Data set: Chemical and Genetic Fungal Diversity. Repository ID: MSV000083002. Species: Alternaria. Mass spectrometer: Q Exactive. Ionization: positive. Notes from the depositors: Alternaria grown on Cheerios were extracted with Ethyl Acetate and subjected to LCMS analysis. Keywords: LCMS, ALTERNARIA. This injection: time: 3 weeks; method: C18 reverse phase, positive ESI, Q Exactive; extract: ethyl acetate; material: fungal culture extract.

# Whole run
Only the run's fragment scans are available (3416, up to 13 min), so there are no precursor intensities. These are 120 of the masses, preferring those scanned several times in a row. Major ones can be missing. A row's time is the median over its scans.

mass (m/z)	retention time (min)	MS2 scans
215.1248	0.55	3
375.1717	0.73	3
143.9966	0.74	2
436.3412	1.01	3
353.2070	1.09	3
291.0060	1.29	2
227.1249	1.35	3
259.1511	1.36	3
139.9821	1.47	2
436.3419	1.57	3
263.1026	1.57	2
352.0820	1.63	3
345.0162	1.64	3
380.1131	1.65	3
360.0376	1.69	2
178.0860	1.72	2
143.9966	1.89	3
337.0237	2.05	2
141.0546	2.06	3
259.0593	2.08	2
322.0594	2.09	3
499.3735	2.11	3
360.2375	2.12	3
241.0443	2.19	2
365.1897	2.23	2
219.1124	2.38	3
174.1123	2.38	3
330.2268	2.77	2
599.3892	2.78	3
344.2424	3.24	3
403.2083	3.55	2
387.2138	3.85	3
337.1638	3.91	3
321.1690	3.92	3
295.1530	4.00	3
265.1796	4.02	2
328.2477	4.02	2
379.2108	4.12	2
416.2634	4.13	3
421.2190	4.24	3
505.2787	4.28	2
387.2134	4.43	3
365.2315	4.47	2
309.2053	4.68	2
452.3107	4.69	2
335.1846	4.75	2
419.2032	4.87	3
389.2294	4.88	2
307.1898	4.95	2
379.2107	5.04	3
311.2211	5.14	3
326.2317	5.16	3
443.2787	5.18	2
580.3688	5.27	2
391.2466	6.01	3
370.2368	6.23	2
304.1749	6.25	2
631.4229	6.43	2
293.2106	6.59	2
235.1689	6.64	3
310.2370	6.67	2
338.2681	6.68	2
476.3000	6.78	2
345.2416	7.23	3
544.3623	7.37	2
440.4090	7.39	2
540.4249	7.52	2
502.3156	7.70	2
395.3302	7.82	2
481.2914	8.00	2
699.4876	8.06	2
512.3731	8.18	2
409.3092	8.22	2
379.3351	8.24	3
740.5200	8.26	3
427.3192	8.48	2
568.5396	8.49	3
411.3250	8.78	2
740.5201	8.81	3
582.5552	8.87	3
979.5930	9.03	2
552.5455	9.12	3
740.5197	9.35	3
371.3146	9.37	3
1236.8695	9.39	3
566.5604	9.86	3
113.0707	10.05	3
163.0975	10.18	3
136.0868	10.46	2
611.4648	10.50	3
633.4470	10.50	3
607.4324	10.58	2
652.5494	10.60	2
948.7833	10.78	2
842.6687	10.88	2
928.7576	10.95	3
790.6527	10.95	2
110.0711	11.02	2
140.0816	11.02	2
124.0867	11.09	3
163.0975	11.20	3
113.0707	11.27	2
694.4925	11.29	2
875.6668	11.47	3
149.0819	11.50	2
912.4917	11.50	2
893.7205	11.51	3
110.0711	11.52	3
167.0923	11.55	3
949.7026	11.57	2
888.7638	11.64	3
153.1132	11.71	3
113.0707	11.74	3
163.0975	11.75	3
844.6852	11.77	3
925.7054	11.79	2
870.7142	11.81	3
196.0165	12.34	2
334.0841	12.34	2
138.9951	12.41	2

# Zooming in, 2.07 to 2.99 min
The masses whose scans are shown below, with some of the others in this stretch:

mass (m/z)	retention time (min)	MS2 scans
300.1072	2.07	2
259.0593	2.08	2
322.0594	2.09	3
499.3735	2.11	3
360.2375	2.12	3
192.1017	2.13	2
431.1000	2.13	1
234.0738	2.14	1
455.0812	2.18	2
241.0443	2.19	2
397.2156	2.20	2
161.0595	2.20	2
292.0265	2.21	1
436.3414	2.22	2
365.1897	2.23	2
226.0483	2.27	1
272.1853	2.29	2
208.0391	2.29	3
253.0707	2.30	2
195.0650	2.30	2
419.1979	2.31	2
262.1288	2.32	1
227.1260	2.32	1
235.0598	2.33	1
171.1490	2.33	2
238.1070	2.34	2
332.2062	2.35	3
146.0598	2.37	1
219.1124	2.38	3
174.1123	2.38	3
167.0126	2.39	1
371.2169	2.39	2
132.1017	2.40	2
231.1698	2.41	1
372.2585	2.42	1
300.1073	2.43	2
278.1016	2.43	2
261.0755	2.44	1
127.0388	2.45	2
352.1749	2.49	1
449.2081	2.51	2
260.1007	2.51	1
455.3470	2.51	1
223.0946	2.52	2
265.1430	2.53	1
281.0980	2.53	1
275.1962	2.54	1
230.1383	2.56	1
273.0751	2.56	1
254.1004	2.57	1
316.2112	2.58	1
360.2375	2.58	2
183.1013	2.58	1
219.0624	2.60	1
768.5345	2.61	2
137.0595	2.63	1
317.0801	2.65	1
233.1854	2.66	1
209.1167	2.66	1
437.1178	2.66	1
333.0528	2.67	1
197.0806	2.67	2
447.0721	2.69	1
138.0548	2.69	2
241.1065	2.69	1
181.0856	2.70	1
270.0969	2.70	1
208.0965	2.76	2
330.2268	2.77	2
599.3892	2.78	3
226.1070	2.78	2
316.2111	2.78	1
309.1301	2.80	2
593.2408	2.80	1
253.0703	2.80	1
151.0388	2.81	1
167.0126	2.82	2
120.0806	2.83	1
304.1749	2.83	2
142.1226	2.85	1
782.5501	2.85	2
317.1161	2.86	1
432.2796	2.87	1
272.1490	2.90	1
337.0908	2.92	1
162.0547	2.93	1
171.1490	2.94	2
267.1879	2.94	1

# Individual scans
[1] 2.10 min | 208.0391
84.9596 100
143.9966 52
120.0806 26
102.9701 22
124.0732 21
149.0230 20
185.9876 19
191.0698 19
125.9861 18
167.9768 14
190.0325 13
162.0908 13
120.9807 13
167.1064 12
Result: Reads as inorganic or metal-containing ion. A better scan would help confirm this.

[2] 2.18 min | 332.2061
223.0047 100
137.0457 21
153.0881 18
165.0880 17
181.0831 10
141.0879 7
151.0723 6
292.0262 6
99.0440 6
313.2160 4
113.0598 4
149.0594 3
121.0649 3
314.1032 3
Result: Ion formula probably C16H30NO6+. A better scan would help confirm this. Much of the strong signal is not assigned to this ion.

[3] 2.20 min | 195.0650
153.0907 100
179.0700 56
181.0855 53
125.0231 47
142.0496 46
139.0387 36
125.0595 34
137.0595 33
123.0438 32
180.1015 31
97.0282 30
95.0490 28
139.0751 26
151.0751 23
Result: Mass differences fit CO2 to 151.0751. Fragment formulas: 139.0387 C7H7O3+, 125.0595 C7H9O2+, 125.0231 C6H5O3+. C10H11O4+; most likely C10H10O4 as [M+H]+. No structure assigned.

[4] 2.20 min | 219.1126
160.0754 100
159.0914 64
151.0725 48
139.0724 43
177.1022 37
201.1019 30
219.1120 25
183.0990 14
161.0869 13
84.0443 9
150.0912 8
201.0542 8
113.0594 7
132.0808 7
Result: Mass differences fit H2O to 201.1019, C2H2O to 177.1022, C2H4O2 to 159.0914. Peaks explained: 177.1022 C10H13N2O+, 160.0754 C10H10NO+, 159.0914 C10H11N2+. C12H15N2O2+; most likely C12H14N2O2 as [M+H]+. No structure assigned.
Structure candidates for C12H14N2O2 [M+H]+, most likely first:
  N-Acetylserotonin, CC(=O)NCCc1c[nH]c2ccc(O)cc12 14%
  none of these 86%

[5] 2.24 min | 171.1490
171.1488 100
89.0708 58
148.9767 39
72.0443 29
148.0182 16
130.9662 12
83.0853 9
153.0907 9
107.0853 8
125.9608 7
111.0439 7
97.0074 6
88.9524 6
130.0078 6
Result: Assigned product ions: 89.0708 C3H9N2O+, 72.0443 C3H6NO+. C9H19N2O+; most likely C9H18N2O as [M+H]+. No structure assigned.

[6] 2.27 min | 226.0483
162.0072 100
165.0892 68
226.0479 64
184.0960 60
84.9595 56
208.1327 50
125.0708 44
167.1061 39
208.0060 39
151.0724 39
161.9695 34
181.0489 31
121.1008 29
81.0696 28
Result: Unknown.

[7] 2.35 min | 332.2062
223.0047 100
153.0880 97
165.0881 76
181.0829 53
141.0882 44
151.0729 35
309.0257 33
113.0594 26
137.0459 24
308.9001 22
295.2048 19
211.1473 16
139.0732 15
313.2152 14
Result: Ion formula probably C16H30NO6+. A better scan would help confirm this. Much of the strong signal is not assigned to this ion.

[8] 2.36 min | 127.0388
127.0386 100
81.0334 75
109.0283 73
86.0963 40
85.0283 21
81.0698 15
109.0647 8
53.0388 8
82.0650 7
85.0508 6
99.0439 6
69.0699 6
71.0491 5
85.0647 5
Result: Mass differences fit H2O to 109.0283, C2H2O to 85.0283, CH2O2 to 81.0334, C2H2O3 to 53.0388. Fragments with one fitting formula: 109.0283 C6H5O2+, 99.0439 C5H7O2+, 85.0283 C4H5O2+, 81.0334 C5H5O+, 53.0388 C4H5+.

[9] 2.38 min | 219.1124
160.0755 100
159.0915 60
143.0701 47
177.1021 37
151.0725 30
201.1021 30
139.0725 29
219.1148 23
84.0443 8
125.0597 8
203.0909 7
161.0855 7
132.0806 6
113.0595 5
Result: Mass differences fit H2O to 201.1021, C2H2O to 177.1021, C2H4O2 to 159.0915. Fragments: 177.1021 C10H13N2O+, 160.0755 C10H10NO+, 159.0915 C10H11N2+. C12H15N2O2+; most likely C12H14N2O2 as [M+H]+. No structure assigned.

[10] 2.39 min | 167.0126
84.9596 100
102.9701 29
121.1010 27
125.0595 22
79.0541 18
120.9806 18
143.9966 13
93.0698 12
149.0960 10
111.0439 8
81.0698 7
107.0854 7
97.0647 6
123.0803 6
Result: Likely calcium adduct ion: CaC5H7N2O2+. A better scan would help confirm this.

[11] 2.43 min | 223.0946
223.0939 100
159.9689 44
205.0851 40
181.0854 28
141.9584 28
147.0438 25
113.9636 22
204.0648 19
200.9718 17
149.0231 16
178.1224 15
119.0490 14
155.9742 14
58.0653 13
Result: Mass differences fit H2O to 205.0851, C2H2O to 181.0854. Ion formula probably C10H16NaO4+. A better scan would help confirm this.

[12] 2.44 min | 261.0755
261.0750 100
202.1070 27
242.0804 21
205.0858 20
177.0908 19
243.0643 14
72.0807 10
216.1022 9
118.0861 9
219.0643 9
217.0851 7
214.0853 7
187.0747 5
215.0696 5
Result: Mass differences fit H2O to 243.0643, C2H2O to 219.0643, CO2 to 217.0851, C2H2O3 to 187.0747. Ion formula probably C14H13O5+.

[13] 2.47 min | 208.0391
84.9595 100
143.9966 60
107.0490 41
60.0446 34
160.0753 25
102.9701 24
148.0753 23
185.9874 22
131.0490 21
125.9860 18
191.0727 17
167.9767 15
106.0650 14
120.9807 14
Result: Likely calcium adduct ion: CaC7H10N3O2+. A better scan would help confirm this.

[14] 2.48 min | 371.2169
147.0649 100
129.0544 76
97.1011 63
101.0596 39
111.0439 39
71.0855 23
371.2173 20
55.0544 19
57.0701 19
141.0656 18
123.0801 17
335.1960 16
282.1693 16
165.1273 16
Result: Mass differences fit 2 H2O to 335.1960. Ranked ion formulas (unconfirmed): C18H31N2O6+, score 0.77. If right, neutral C18H30N2O6, [M+H]+. If C18H31N2O6+: peaks explained: 147.0649 C6H11O4+, 129.0544 C6H9O3+, 111.0439 C6H7O2+, 101.0596 C5H9O2+, 97.1011 C7H13+, 71.0855 C5H11+.

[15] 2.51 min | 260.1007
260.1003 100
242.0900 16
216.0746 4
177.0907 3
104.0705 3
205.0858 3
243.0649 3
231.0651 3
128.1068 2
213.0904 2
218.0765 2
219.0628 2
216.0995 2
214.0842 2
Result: Mass differences fit H2O to 242.0900. Ion formula probably C11H15N3NaO3+. This ion alone may not settle the call.

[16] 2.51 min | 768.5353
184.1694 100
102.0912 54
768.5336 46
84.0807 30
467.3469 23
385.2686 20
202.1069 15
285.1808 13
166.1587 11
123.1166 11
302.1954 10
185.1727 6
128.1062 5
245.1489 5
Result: Fragments with one fitting formula: 166.1587 C11H20N+, 123.1166 C9H15+, 102.0912 C5H12NO+, 84.0807 C5H10N+. Possible markers: 84.0807 (lysine or pipecolate immonium).

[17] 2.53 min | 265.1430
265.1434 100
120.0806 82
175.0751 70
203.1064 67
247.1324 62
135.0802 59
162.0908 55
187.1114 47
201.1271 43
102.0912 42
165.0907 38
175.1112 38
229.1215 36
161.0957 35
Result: Mass differences fit H2O to 247.1324, 2 H2O to 229.1215, CH2O2 + H2O to 201.1271. Fragments with one fitting formula: 135.0802 C9H11O+, 120.0806 C8H10N+, 102.0912 C5H12NO+. Possible markers: 120.0806 (phenylalanine immonium).

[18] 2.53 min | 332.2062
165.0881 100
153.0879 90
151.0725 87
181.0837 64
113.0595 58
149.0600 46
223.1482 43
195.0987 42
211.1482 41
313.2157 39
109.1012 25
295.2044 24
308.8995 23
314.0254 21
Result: Ion formula probably C16H30NO6+. A better scan would help confirm this. Much of the strong signal is not assigned to this ion.

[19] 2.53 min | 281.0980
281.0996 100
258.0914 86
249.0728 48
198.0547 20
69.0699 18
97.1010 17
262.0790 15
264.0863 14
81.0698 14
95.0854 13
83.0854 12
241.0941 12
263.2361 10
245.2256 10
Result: Mass differences fit CH4O to 249.0728. Fragments: 249.0728 C11H14NaO5+, 97.1010 C7H13+, 69.0699 C5H9+. C12H18NaO6+; most likely C12H18O6 as [M+Na]+. No structure assigned.

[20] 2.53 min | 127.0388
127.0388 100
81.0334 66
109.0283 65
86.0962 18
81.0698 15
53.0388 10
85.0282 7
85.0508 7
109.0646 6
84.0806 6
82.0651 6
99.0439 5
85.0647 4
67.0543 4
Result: Mass differences fit H2O to 109.0283, C2H2O to 85.0282, CH2O2 to 81.0334, C2H2O3 to 53.0388. Fragments with one fitting formula: 109.0283 C6H5O2+, 99.0439 C5H7O2+, 85.0282 C4H5O2+, 81.0334 C5H5O+, 53.0388 C4H5+.

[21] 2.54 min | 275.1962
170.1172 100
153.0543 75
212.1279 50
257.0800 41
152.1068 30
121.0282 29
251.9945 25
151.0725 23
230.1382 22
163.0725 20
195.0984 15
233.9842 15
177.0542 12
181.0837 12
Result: Mass differences fit C2H7N to 230.1382. Ion formula probably C13H27N2O4+.

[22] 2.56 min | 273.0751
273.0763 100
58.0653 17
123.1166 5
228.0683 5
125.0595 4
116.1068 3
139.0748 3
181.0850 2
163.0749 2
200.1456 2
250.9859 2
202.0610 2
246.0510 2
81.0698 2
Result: Ion formula probably C15H13O5+. A better scan would help confirm this.

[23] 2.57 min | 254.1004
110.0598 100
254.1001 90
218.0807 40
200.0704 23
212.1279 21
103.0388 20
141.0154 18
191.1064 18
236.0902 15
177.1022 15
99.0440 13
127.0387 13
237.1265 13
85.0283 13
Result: Mass differences fit H2O to 236.0902. Fragments with one fitting formula: 127.0387 C6H7O3+, 110.0598 C6H8NO+, 103.0388 C4H7O3+, 99.0440 C5H7O2+, 85.0283 C4H5O2+.

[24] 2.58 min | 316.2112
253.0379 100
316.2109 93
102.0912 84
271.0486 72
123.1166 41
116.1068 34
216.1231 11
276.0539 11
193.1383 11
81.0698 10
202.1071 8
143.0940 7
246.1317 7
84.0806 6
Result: Fragment formulas: 216.1231 C10H18NO4+, 123.1166 C9H15+, 116.1068 C6H14NO+, 102.0912 C5H12NO+. Ion formula probably C16H30NO5+.

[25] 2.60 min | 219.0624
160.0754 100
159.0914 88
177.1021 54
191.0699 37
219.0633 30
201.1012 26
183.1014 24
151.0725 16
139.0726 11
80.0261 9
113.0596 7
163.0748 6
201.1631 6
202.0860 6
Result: Ion formula probably C10H12NaO4+. Much of the strong signal is not assigned to this ion.

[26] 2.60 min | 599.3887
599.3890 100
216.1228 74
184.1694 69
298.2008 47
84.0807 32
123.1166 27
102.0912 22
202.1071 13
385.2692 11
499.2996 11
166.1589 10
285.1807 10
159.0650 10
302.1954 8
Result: Fragments: 216.1228 C10H18NO4+, 184.1694 C11H22NO+. Ion formula probably C31H55N2O9+.

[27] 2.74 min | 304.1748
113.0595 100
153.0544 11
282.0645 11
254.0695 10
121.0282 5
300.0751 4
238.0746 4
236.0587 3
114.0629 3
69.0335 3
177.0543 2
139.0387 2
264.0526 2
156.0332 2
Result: Tentatively C=C(C)C(=O)OCCOCCOCCOC(=O)C(=C)C (C14H22O6, [M+NH4]+). Likely class: Carboxylic acids and derivatives.
Structure candidates for C14H22O6 [M+NH4]+, most likely first:
  C=C(C)C(=O)OCCOCCOCCOC(=O)C(=C)C 63%
  none of these 37%

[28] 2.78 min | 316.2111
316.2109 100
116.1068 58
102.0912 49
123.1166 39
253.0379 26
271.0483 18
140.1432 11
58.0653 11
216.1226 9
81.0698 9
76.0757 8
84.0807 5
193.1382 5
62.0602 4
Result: Tentatively COC(=O)CCC(=O)OCCN1C(C)(C)CC(O)CC1(C)C or a related isomer (C16H29NO5, [M+H]+).
Structure candidates for C16H29NO5 [M+H]+, most likely first:
  COC(=O)CCC(=O)OCCN1C(C)(C)CC(O)CC1(C)C 20%
  C=C(CC(=O)OC)OOCCN1C(C)(C)CC(O)CC1(C)C 6%
  COC(=O)CCC(=O)OCCN1C(C)(C)CCC(O)C1(C)C 5%
  COC(=O)CCC(=O)OC1CC(C)(C)N(CCO)C(C)(C)C1 (in silico) 3%
  none of these 66%

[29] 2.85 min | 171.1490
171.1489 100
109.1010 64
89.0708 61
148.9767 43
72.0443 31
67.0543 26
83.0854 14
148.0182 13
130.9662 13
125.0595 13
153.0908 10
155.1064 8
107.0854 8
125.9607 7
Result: Fragment formulas: 109.1010 C8H13+, 89.0708 C3H9N2O+. C9H19N2O+; most likely C9H18N2O as [M+H]+. No structure assigned.

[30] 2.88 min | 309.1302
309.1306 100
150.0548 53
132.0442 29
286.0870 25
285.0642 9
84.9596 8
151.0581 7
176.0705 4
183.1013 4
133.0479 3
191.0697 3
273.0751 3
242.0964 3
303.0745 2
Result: Ion formula probably C14H22NaO6+. The call may need more than this one scan. Much of the strong signal is not assigned to this ion.

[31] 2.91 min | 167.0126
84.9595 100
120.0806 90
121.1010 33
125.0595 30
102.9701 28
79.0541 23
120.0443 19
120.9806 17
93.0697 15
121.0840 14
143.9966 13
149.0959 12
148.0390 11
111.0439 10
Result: Likely calcium adduct ion: CaC5H7N2O2+. A better scan would help confirm this.

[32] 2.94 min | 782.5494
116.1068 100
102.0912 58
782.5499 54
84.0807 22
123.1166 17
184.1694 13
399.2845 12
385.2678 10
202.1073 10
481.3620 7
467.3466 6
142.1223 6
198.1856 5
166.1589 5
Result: Fragments with one fitting formula: 142.1223 C8H16NO+, 123.1166 C9H15+, 116.1068 C6H14NO+, 102.0912 C5H12NO+, 84.0807 C5H10N+. Possible markers: 84.0807 (lysine or pipecolate immonium).

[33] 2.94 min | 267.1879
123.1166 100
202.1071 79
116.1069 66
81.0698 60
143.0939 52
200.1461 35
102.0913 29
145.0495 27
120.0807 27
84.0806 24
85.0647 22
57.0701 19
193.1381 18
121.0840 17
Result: Fragments with one fitting formula: 123.1166 C9H15+, 120.0807 C8H10N+, 84.0806 C5H10N+, 81.0698 C6H9+, 57.0701 C4H9+. Possible markers: 120.0807 (phenylalanine immonium), 84.0806 (lysine or pipecolate immonium).

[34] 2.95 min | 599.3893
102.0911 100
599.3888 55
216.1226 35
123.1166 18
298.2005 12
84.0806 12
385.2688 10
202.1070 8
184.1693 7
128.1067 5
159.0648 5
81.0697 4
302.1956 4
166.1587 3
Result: Ranked ion formulas (unconfirmed): C31H55N2O9+, score 0.56. If C31H55N2O9+: peaks explained: 298.2005 C16H28NO4+, 216.1226 C10H18NO4+, 123.1166 C9H15+, 102.0911 C5H12NO+.

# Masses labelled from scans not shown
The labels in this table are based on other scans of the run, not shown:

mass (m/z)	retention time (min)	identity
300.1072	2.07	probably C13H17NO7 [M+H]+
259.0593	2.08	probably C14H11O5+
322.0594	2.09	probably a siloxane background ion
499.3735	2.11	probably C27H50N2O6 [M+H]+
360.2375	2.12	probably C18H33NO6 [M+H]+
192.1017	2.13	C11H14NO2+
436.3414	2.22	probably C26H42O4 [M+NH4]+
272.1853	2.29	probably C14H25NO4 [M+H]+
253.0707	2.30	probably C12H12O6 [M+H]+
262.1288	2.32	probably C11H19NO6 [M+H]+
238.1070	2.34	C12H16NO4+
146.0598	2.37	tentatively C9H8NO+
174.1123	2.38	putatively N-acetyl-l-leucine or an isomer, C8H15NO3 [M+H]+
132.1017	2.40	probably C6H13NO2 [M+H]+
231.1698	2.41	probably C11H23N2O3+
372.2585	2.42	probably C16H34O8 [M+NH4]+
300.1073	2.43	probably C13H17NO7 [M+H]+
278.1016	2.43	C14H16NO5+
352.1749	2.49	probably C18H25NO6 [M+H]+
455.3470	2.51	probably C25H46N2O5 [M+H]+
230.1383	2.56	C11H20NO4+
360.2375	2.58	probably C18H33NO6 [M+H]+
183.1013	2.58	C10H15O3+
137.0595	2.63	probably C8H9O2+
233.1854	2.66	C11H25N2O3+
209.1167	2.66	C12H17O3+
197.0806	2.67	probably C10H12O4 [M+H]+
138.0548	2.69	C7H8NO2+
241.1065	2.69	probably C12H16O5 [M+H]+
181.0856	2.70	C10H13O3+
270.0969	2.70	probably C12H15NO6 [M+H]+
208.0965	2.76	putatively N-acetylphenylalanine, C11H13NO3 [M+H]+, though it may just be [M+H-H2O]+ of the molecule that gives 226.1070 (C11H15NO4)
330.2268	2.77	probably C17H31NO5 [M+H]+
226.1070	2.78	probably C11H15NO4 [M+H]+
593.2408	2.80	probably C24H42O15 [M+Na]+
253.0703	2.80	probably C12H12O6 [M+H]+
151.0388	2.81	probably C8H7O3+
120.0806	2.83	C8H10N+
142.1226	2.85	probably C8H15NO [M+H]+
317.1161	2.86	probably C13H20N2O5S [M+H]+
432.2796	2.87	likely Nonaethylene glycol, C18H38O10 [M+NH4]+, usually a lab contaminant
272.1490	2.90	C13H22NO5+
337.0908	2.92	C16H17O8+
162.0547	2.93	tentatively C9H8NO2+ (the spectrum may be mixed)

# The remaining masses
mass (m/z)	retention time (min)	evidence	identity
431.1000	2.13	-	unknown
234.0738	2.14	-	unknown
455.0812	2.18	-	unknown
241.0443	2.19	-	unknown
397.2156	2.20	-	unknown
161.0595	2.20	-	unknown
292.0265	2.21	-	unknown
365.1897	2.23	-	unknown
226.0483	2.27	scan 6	unknown
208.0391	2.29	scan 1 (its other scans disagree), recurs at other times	probably an inorganic or metal-containing ion (perhaps background, or a peak's tail)
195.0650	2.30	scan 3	probably C10H10O4 [M+H]+
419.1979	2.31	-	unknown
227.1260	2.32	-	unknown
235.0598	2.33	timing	probably [M+H-H2O]+ of the molecule that gives 253.0707 (C12H12O6)
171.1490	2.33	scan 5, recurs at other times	probably C9H18N2O [M+H]+ (perhaps background, or a peak's tail)
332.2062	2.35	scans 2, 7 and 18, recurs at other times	tentatively C16H30NO6+ (the spectrum may be mixed) (perhaps background, or a peak's tail)
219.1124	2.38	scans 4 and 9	probably C12H14N2O2 [M+H]+
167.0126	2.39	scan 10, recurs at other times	probably a calcium adduct ion (perhaps background, or a peak's tail)
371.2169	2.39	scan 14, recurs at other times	unknown (perhaps background, or a peak's tail)
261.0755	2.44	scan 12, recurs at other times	tentatively C14H13O5+ (perhaps background, or a peak's tail)
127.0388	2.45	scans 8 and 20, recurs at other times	unknown (perhaps background, or a peak's tail)
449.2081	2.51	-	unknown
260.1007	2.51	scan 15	tentatively C11H15N3NaO3+
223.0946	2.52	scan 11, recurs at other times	tentatively C10H16NaO4+ (perhaps background, or a peak's tail)
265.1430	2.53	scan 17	unknown
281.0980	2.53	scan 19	probably C12H18O6 [M+Na]+
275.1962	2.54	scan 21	tentatively C13H27N2O4+
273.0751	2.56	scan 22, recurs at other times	tentatively C15H13O5+ (perhaps background, or a peak's tail)
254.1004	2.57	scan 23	unknown
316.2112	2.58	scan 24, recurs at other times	tentatively C16H30NO5+ (perhaps background, or a peak's tail)
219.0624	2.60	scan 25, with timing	probably [M+Na]+ of the molecule that gives 197.0806 (C10H12O4)
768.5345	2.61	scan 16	unknown
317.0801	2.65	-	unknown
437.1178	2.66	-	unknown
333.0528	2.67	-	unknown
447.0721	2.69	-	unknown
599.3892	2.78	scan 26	tentatively C31H55N2O9+
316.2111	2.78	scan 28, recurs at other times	tentatively COC(=O)CCC(=O)OCCN1C(C)(C)CC(O)CC1(C)C or an isomer, C16H29NO5 [M+H]+, usually a lab contaminant (perhaps background, or a peak's tail)
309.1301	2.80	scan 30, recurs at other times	tentatively C14H22NaO6+ (the spectrum may be mixed) (perhaps background, or a peak's tail)
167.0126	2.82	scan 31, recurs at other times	probably a calcium adduct ion (perhaps background, or a peak's tail)
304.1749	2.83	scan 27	tentatively C=C(C)C(=O)OCCOCCOCCOC(=O)C(=C)C, C14H22O6 [M+NH4]+, usually a lab contaminant
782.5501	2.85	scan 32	unknown
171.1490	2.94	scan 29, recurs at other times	probably C9H18N2O [M+H]+ (perhaps background, or a peak's tail)
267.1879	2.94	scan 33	unknown

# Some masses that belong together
- At 2.30 min, 2 masses probably come from one molecule, C12H12O6: 253.0707 [M+H]+ and 235.0598 [M+H-H2O]+.
- At 2.67 min, 2 masses probably come from one molecule, C10H12O4: 197.0806 [M+H]+ and 219.0624 [M+Na]+.